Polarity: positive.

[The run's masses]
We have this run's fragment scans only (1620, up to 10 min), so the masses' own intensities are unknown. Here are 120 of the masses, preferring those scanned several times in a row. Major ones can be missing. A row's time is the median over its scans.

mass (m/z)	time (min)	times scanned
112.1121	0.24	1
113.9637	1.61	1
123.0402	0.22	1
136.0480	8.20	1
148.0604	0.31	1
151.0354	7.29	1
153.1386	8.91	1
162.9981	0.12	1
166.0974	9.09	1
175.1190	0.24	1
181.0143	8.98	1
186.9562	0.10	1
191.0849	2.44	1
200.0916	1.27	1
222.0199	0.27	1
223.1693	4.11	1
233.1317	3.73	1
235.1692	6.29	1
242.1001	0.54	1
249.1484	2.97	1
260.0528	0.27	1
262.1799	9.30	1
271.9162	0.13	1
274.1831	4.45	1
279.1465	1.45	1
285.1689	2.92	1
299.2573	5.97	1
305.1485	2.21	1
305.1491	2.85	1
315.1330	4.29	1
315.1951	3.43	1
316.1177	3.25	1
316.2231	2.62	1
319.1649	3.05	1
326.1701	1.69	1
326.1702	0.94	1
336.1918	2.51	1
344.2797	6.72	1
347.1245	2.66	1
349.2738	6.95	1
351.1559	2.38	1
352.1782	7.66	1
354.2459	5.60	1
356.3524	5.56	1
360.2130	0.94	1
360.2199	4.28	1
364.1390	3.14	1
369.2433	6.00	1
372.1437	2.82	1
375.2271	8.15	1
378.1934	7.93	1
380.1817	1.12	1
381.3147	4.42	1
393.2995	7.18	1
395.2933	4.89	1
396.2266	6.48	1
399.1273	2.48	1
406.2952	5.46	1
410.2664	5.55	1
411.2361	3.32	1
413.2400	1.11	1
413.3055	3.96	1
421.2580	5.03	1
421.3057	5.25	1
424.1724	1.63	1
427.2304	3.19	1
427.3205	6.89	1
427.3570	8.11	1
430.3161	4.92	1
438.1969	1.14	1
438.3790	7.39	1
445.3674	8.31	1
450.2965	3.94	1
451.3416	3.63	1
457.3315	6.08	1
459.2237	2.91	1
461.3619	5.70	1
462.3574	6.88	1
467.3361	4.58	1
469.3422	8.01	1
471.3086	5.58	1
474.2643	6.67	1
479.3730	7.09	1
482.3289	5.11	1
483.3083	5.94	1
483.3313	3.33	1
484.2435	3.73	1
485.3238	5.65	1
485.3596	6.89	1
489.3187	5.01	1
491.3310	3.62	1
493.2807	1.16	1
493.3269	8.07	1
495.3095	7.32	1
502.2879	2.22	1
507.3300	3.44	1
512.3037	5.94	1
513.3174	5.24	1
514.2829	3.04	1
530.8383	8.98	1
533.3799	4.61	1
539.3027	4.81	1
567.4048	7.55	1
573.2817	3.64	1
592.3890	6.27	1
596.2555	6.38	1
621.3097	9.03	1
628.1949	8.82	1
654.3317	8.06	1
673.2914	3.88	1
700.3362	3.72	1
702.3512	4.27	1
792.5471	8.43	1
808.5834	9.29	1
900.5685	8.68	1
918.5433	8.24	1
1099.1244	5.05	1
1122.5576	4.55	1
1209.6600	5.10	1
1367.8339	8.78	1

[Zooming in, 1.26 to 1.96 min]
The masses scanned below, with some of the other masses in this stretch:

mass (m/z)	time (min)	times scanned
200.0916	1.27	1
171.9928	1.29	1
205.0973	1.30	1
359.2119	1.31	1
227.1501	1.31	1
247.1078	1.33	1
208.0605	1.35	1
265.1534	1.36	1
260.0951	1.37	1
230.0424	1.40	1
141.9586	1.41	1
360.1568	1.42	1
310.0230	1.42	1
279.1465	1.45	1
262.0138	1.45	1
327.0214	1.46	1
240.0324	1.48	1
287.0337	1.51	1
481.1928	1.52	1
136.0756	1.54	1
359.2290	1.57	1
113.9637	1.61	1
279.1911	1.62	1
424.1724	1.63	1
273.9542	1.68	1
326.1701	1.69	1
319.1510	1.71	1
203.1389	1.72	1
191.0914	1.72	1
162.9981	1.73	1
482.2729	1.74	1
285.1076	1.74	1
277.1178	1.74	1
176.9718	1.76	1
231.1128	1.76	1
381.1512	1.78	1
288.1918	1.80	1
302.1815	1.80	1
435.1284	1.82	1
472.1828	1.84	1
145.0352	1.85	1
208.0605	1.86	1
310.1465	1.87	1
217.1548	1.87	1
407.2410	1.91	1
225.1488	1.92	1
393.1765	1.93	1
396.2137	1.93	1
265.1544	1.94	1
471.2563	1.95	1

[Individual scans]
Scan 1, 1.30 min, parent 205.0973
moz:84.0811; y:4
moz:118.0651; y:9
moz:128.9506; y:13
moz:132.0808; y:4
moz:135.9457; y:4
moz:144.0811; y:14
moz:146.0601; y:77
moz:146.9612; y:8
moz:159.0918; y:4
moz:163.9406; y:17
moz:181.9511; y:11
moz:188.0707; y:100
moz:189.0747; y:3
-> Level 3: C11H12N2O2 | [M+H]+ | Tryptophan or isomer | NC(Cc1c[nH]c2ccccc12)C(=O)O Alternative with the same formula: O=C(O)CNCc1c[nH]c2ccccc12. Class: Organoheterocyclic compounds > Indoles and derivatives.
Peak assignments:
m/z 118.0651 C8H8N+ (loss of C3H5NO2)
m/z 132.0808 C9H10N+ (loss of C2H3NO2)
m/z 144.0811 C10H10N+ (loss of CH3NO2)
m/z 146.0601 C9H8NO+ (loss of C2H5NO)
m/z 159.0918 C10H11N2+ (loss of CH2O2)
m/z 188.0707 C11H10NO2+ (loss of NH3)

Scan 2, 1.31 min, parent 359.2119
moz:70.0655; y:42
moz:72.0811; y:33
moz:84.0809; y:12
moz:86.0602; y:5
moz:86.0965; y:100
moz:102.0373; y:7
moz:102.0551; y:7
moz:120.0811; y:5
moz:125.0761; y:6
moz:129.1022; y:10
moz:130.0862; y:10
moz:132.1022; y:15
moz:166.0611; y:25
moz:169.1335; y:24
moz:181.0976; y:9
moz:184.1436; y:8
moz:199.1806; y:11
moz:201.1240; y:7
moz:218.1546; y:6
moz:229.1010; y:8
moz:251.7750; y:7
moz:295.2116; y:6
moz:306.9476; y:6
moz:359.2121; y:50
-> Ion formula probably C16H31N4O3S+.
Peak assignments:
m/z 70.0655 C4H8N+
m/z 72.0811 C4H10N+
m/z 84.0809 C5H10N+
m/z 86.0602 C4H8NO+
m/z 86.0965 C5H12N+
m/z 102.0373 C4H8NS+
m/z 102.0551 C4H8NO2+
m/z 120.0811 C8H10N+
m/z 129.1022 C6H13N2O+
m/z 130.0862 C6H12NO2+
m/z 132.1022 C6H14NO2+
m/z 166.0611 C7H8N3O2+
m/z 169.1335 C9H17N2O+
m/z 181.0976 C9H13N2O2+
m/z 184.1436 C9H18N3O+
m/z 199.1806 C11H23N2O+
m/z 201.1240 C9H17N2O3+
m/z 218.1546 C14H20NO+
m/z 229.1010 C10H17N2O2S+
m/z 295.2116 C15H27N4O2+ (loss of CH4OS)
m/z 359.2121 C16H31N4O3S+ (precursor)

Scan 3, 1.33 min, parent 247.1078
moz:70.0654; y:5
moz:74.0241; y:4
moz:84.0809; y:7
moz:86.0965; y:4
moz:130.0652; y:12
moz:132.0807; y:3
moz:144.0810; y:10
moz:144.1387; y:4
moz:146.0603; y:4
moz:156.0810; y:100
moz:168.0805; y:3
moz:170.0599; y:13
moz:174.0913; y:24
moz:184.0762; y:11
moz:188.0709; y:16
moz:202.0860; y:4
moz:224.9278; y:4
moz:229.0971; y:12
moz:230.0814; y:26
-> C13H15N2O3+; most likely C13H14N2O3 as [M+H]+. No structure assigned.
Chance of each structure for C13H14N2O3 [M+H]+:
43% O=C(O)C1Cc2c([nH]c3ccccc23)C(CO)N1
4% 2-amino-5-(1H-indol-3-yl)-4-oxopentanoic acid, NC(CC(=O)Cc1c[nH]c2ccccc12)C(=O)O
53% something else
Peak assignments:
m/z 70.0654 C4H8N+
m/z 84.0809 C5H10N+
m/z 130.0652 C9H8N+
m/z 144.0810 C10H10N+
m/z 146.0603 C9H8NO+
m/z 156.0810 C11H10N+ (loss of C2H5NO3)
m/z 170.0599 C11H8NO+ (loss of C2H7NO2)
m/z 174.0913 C11H12NO+ (loss of C2H3NO2)
m/z 184.0762 C12H10NO+ (loss of CH5NO2)
m/z 188.0709 C11H10NO2+ (loss of C2H5NO)
m/z 202.0860 C12H12NO2+ (loss of CH3NO)
m/z 229.0971 C13H13N2O2+ (loss of H2O)
m/z 230.0814 C13H12NO3+ (loss of NH3)

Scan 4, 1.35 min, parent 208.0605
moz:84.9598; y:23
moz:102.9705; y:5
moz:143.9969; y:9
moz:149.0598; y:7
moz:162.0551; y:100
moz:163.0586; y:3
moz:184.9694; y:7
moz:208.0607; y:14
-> C10H10NO4+; most likely C10H9NO4 as [M+H]+. No structure assigned.
Peak assignments:
m/z 149.0598 C9H9O2+ (loss of CHNO2)
m/z 162.0551 C9H8NO2+ (loss of CH2O2)
m/z 208.0607 C10H10NO4+ (precursor)

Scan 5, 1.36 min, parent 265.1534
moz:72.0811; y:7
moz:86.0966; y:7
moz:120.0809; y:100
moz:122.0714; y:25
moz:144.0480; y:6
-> Level 3: C14H20N2O3 | [M+H]+ | Phenylalanylvaline or isomer | CC(C)C(NC(=O)C(N)Cc1ccccc1)C(=O)O. Compound class: Carboxylic acids and derivatives.
Peak assignments:
m/z 72.0811 C4H10N+
m/z 86.0966 C5H12N+
m/z 120.0809 C8H10N+

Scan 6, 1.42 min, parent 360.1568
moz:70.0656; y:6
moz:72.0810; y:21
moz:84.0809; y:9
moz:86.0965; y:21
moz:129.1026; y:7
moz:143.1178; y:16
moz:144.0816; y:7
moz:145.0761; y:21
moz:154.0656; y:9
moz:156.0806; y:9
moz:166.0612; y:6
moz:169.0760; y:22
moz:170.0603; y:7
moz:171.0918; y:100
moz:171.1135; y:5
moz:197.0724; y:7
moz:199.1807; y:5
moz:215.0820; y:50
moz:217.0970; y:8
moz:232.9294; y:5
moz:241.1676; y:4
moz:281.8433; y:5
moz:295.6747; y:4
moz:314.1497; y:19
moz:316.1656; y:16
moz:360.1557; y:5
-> C18H22N3O5+; most likely C18H21N3O5 as [M+H]+. No structure assigned.
Chance of each structure for C18H21N3O5 [M+H]+:
10% CC(C)C(NC(=O)C1Cc2c([nH]c3ccccc23)C(C(=O)O)N1)C(=O)O (in silico)
90% something else
Peak assignments:
m/z 70.0656 C4H8N+
m/z 72.0810 C4H10N+
m/z 84.0809 C5H10N+
m/z 86.0965 C5H12N+
m/z 129.1026 C6H13N2O+
m/z 143.1178 C7H15N2O+
m/z 144.0816 C10H10N+
m/z 145.0761 C9H9N2+
m/z 154.0656 C11H8N+
m/z 156.0806 C11H10N+
m/z 166.0612 C7H8N3O2+
m/z 169.0760 C11H9N2+
m/z 170.0603 C11H8NO+
m/z 171.0918 C11H11N2+
m/z 171.1135 C8H15N2O2+
m/z 215.0820 C12H11N2O2+
m/z 217.0970 C12H13N2O2+
m/z 314.1497 C17H20N3O3+ (loss of CH2O2)
m/z 316.1656 C17H22N3O3+ (loss of CO2)
m/z 360.1557 C18H22N3O5+ (precursor)

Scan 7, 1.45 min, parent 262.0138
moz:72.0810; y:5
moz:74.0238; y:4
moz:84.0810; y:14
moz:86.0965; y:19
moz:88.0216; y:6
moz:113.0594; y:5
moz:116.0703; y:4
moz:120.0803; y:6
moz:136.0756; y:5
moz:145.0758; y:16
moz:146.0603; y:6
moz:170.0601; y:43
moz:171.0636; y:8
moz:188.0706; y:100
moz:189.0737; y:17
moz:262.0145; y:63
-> Not annotated.

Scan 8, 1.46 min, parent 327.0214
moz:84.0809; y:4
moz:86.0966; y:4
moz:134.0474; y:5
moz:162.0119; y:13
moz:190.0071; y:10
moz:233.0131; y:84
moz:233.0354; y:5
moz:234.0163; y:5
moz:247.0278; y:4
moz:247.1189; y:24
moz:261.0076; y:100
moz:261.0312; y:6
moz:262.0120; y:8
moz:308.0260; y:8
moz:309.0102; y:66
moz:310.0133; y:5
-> Ion formula probably C11H11N4O4S2+.
Chance of each structure for C11H10N4O4S2 [M+H]+:
24% Hirudonucleodisulfide b, CSc1c(C(O)CO)sc2nc3[nH]c(=O)[nH]c(=O)c3nc12
76% something else
Peak assignments:
m/z 162.0119 C7H4N3S+
m/z 233.0131 C9H5N4O2S+ (loss of C2H6O2S)
m/z 247.0278 C10H7N4O2S+ (loss of CH4O2S)
m/z 309.0102 C11H9N4O3S2+ (loss of H2O)

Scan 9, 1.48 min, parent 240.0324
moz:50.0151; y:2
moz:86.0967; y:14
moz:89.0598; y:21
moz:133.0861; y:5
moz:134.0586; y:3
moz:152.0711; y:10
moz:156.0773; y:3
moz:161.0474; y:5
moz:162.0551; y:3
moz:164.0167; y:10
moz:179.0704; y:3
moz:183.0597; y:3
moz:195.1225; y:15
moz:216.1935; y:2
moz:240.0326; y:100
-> Ion formula probably C10H10NO4S+. The call may need more than this one scan.

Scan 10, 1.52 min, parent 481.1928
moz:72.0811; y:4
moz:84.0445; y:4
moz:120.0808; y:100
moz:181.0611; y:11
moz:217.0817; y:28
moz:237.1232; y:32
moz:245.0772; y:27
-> Small ions: 120.0808 C8H10N+. Possible markers: 120.0808 (phenylalanine immonium). Candidate ion formulas, none certain: C21H29N4O9+ 0.22.

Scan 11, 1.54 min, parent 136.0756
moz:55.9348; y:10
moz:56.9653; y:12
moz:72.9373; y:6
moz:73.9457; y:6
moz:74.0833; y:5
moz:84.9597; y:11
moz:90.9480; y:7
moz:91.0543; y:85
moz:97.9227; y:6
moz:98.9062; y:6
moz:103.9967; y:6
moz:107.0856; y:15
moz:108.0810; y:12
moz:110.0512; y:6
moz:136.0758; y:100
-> Composition C8H10NO+; not identified further.
Peak assignments:
m/z 91.0543 C7H7+ (loss of CH3NO)
m/z 108.0810 C7H10N+ (loss of CO)
m/z 136.0758 C8H10NO+ (precursor)

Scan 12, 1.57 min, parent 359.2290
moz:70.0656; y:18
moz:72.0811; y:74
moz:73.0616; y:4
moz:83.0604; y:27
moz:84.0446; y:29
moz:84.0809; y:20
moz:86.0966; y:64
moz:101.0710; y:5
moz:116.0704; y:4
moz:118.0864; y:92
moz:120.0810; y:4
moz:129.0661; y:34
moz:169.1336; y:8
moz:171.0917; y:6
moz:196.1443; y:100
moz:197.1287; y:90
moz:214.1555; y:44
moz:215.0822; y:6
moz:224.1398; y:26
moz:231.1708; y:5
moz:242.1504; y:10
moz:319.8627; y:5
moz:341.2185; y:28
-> C16H31N4O5+; most likely C16H30N4O5 as [M+H]+. No structure assigned.
Chance of each structure for C16H30N4O5 [M+H]+:
12% Gln-Leu-Val, CC(C)CC(NC(=O)C(N)CCC(N)=O)C(=O)NC(C(=O)O)C(C)C
8% Gln-Ile-Val, CCC(C)C(NC(=O)C(N)CCC(N)=O)C(=O)NC(C(=O)O)C(C)C
80% something else
Peak assignments:
m/z 70.0656 C4H8N+
m/z 72.0811 C4H10N+
m/z 83.0604 C4H7N2+
m/z 84.0446 C4H6NO+
m/z 84.0809 C5H10N+
m/z 86.0966 C5H12N+
m/z 101.0710 C4H9N2O+
m/z 116.0704 C5H10NO2+
m/z 118.0864 C5H12NO2+
m/z 120.0810 C8H10N+
m/z 129.0661 C5H9N2O2+
m/z 169.1336 C9H17N2O+
m/z 171.0917 C11H11N2+
m/z 196.1443 C10H18N3O+
m/z 197.1287 C10H17N2O2+
m/z 214.1555 C10H20N3O2+
m/z 224.1398 C11H18N3O2+
m/z 231.1708 C11H23N2O3+
m/z 242.1504 C11H20N3O3+
m/z 341.2185 C16H29N4O4+ (loss of H2O)

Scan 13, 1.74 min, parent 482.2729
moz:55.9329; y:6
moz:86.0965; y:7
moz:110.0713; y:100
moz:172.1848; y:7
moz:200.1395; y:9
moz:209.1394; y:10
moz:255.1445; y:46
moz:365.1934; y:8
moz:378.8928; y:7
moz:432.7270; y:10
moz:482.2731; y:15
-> Ion formula probably C21H36N7O6+.
Peak assignments:
m/z 86.0965 C5H12N+
m/z 110.0713 C5H8N3+
m/z 200.1395 C9H18N3O2+
m/z 255.1445 C11H19N4O3+
m/z 365.1934 C16H25N6O4+
m/z 482.2731 C21H36N7O6+ (precursor)

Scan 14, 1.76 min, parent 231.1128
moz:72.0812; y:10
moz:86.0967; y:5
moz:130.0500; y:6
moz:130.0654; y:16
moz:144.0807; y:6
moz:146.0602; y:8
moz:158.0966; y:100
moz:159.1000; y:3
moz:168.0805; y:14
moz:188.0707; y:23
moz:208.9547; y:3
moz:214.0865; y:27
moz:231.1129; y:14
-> C13H14N2O2, seen as [M+H]+. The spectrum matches Tetrahydroharman-3-carboxylic acid, c12ccccc1[nH]c1c2CC(C(=O)O)NC1C (MSI level 2). Belongs to Harmala alkaloids.
Peak assignments:
m/z 130.0654 C9H8N+ indolylmethyl (quinolinium)
m/z 144.0807 C10H10N+ (loss of C3H5NO2)
m/z 146.0602 C9H8NO+ (loss of C4H7NO)
m/z 158.0966 C11H12N+ (loss of C2H3NO2)
m/z 168.0805 C12H10N+ (loss of CH5NO2)
m/z 188.0707 C11H10NO2+ (loss of C2H5N)
m/z 214.0865 C13H12NO2+ (loss of NH3)
m/z 231.1129 C13H15N2O2+ (precursor)

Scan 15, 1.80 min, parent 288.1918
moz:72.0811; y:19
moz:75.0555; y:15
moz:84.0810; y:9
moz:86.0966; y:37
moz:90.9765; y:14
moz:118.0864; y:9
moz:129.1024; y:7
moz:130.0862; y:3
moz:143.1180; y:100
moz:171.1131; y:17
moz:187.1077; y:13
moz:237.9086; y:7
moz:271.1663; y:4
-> C13H26N3O4+; most likely C13H25N3O4 as [M+H]+. No structure assigned.
Chance of each structure for C13H25N3O4 [M+H]+:
23% Gly-Ile-Val, CCC(C)C(NC(=O)CN)C(=O)NC(C(=O)O)C(C)C
7% Gly-Leu-Val, CC(C)CC(NC(=O)CN)C(=O)NC(C(=O)O)C(C)C
70% something else
Peak assignments:
m/z 72.0811 C4H10N+
m/z 75.0555 C2H7N2O+
m/z 84.0810 C5H10N+
m/z 86.0966 C5H12N+
m/z 118.0864 C5H12NO2+
m/z 129.1024 C6H13N2O+
m/z 143.1180 C7H15N2O+
m/z 171.1131 C8H15N2O2+
m/z 187.1077 C8H15N2O3+

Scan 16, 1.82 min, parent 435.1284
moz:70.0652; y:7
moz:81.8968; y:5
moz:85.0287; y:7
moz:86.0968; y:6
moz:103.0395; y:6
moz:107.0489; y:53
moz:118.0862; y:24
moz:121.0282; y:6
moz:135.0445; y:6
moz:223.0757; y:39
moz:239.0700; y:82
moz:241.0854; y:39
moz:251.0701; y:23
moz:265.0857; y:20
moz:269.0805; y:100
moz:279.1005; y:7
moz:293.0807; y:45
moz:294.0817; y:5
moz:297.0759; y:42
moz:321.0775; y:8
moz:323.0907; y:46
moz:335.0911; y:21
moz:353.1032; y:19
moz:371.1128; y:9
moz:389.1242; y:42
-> Composition C21H23O10+; not identified further.
Peak assignments:
m/z 85.0287 C4H5O2+
m/z 103.0395 C4H7O3+
m/z 107.0489 C7H7O+
m/z 121.0282 C7H5O2+
m/z 135.0445 C8H7O2+
m/z 223.0757 C15H11O2+
m/z 239.0700 C15H11O3+
m/z 241.0854 C15H13O3+
m/z 251.0701 C16H11O3+
m/z 265.0857 C17H13O3+
m/z 269.0805 C16H13O4+
m/z 279.1005 C18H15O3+
m/z 293.0807 C18H13O4+
m/z 297.0759 C17H13O5+
m/z 323.0907 C19H15O5+
m/z 335.0911 C20H15O5+
m/z 353.1032 C20H17O6+
m/z 371.1128 C20H19O7+ (loss of CH2O2 + H2O)
m/z 389.1242 C20H21O8+ (loss of CH2O2)

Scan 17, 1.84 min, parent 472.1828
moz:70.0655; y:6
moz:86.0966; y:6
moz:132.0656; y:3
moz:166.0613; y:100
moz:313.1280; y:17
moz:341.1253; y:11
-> Small ions: 86.0966 C5H12N+, 70.0655 C4H8N+.

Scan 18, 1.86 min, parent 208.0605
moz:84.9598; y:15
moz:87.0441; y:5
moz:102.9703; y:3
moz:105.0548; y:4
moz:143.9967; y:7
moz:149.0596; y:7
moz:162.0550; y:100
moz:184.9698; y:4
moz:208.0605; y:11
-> C10H10NO4+; most likely C10H9NO4 as [M+H]+. No structure assigned.
Peak assignments:
m/z 87.0441 C4H7O2+
m/z 149.0596 C9H9O2+ (loss of CHNO2)
m/z 162.0550 C9H8NO2+ (loss of CH2O2)
m/z 208.0605 C10H10NO4+ (precursor)

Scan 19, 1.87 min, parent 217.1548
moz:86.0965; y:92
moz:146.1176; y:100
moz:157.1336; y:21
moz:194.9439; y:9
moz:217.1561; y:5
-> C10H21N2O3+; most likely C10H20N2O3 as [M+H]+. No structure assigned. Likely class: Carboxylic acids and derivatives.
Peak assignments:
m/z 86.0965 C5H12N+
m/z 146.1176 C7H16NO2+ (loss of C3H5NO)
m/z 157.1336 C8H17N2O+ (loss of C2H4O2)
m/z 217.1561 C10H21N2O3+ (precursor)

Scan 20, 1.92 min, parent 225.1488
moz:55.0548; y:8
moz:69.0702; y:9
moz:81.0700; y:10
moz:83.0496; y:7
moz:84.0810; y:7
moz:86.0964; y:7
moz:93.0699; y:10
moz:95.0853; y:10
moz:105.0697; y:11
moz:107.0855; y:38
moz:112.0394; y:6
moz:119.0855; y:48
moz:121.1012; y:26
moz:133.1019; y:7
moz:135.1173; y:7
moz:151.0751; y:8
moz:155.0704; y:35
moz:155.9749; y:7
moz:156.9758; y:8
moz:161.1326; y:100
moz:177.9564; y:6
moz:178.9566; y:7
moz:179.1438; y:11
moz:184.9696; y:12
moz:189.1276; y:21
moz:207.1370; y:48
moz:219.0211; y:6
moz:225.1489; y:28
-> C13H21O3+; most likely C13H20O3 as [M+H]+. No structure assigned.
Peak assignments:
m/z 55.0548 C4H7+
m/z 69.0702 C5H9+
m/z 81.0700 C6H9+
m/z 83.0496 C5H7O+
m/z 93.0699 C7H9+
m/z 95.0853 C7H11+
m/z 105.0697 C8H9+
m/z 107.0855 C8H11+
m/z 119.0855 C9H11+
m/z 121.1012 C9H13+
m/z 133.1019 C10H13+ (loss of C3H8O3)
m/z 135.1173 C10H15+ (loss of C3H6O3)
m/z 151.0751 C9H11O2+ (loss of C4H10O)
m/z 155.0704 C8H11O3+ (loss of C5H10)
m/z 161.1326 C12H17+ (loss of CH2O2 + H2O)
m/z 179.1438 C12H19O+ (loss of CH2O2)
m/z 189.1276 C13H17O+ (loss of 2 H2O)
m/z 225.1489 C13H21O3+ (precursor)

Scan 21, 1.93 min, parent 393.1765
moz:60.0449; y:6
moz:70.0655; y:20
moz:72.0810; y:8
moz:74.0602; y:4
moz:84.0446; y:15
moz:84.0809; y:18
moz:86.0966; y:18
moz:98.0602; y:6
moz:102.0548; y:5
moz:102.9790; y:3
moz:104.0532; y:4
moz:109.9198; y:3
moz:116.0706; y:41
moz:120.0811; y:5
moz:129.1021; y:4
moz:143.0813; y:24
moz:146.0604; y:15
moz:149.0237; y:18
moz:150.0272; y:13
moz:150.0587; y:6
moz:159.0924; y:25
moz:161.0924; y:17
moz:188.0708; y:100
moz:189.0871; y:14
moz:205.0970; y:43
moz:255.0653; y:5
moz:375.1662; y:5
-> C18H25N4O6+; most likely C18H24N4O6 as [M+H]+. No structure assigned. Likely class: Carboxylic acids and derivatives.
Chance of each structure for C18H24N4O6 [M+H]+:
28% CC(O)C(NC(=O)C(N)CO)C(=O)NC(Cc1c[nH]c2ccccc12)C(=O)O
13% CC(O)C(N)C(=O)NC(CO)C(=O)NC(Cc1c[nH]c2ccccc12)C(=O)O
4% CC(OC(=O)C(N)Cc1c[nH]c2ccccc12)C(N)C(=O)OCC(N)C(=O)O
55% something else
Peak assignments:
m/z 60.0449 C2H6NO+
m/z 70.0655 C4H8N+
m/z 72.0810 C4H10N+
m/z 84.0446 C4H6NO+
m/z 84.0809 C5H10N+
m/z 86.0966 C5H12N+
m/z 98.0602 C5H8NO+
m/z 102.0548 C4H8NO2+
m/z 116.0706 C5H10NO2+
m/z 120.0811 C8H10N+
m/z 129.1021 C6H13N2O+
m/z 143.0813 C6H11N2O2+
m/z 146.0604 C9H8NO+
m/z 149.0237 C8H5O3+
m/z 159.0924 C10H11N2+
m/z 161.0924 C6H13N2O3+
m/z 188.0708 C11H10NO2+
m/z 189.0871 C7H13N2O4+
m/z 205.0970 C11H13N2O2+
m/z 255.0653 C15H11O4+
m/z 375.1662 C18H23N4O5+ (loss of H2O)

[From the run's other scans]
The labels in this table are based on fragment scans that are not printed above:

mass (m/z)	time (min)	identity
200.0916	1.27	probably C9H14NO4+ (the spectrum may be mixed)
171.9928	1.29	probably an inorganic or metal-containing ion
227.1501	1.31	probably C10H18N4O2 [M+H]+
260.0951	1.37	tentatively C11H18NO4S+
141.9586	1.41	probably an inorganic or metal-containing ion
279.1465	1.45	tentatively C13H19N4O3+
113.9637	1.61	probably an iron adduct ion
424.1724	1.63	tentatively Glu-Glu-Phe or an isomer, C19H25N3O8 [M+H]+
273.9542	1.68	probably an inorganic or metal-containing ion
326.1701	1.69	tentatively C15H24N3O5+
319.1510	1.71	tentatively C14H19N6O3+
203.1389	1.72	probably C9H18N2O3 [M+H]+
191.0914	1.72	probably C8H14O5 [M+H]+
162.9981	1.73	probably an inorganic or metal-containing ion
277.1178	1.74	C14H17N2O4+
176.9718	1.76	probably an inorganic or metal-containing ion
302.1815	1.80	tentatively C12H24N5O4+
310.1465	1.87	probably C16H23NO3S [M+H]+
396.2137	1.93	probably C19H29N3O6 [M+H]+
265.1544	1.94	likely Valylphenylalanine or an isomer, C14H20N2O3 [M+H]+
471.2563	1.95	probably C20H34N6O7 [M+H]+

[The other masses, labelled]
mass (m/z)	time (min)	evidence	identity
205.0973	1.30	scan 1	tentatively Tryptophan or an isomer, C11H12N2O2 [M+H]+
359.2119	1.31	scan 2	tentatively C16H31N4O3S+
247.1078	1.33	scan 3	probably C13H14N2O3 [M+H]+
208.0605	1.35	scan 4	probably C10H9NO4 [M+H]+
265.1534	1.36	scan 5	tentatively Phenylalanylvaline or an isomer, C14H20N2O3 [M+H]+
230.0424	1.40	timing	probably [M+Na]+ of the molecule that gives 208.0605 (C10H9NO4)
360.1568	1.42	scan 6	probably C18H21N3O5 [M+H]+
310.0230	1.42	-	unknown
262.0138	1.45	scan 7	unknown
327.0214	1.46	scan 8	tentatively C11H11N4O4S2+
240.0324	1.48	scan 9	tentatively C10H10NO4S+
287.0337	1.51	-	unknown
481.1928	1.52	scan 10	unknown
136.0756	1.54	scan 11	C8H10NO+
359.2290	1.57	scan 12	probably C16H30N4O5 [M+H]+
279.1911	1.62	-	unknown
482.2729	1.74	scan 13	tentatively C21H36N7O6+
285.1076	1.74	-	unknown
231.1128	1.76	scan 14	putatively Tetrahydroharman-3-carboxylic acid, C13H14N2O2 [M+H]+
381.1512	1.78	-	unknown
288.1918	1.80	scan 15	probably C13H25N3O4 [M+H]+
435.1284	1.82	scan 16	C21H23O10+
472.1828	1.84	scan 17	unknown
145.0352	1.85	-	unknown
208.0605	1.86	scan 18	probably C10H9NO4 [M+H]+
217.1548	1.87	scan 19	probably C10H20N2O3 [M+H]+
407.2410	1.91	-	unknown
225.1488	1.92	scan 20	probably C13H20O3 [M+H]+
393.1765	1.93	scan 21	probably C18H24N4O6 [M+H]+

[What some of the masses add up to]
- At 1.35 min, 2 masses probably come from one molecule, C10H9NO4: 208.0605 [M+H]+ and 230.0424 [M+Na]+.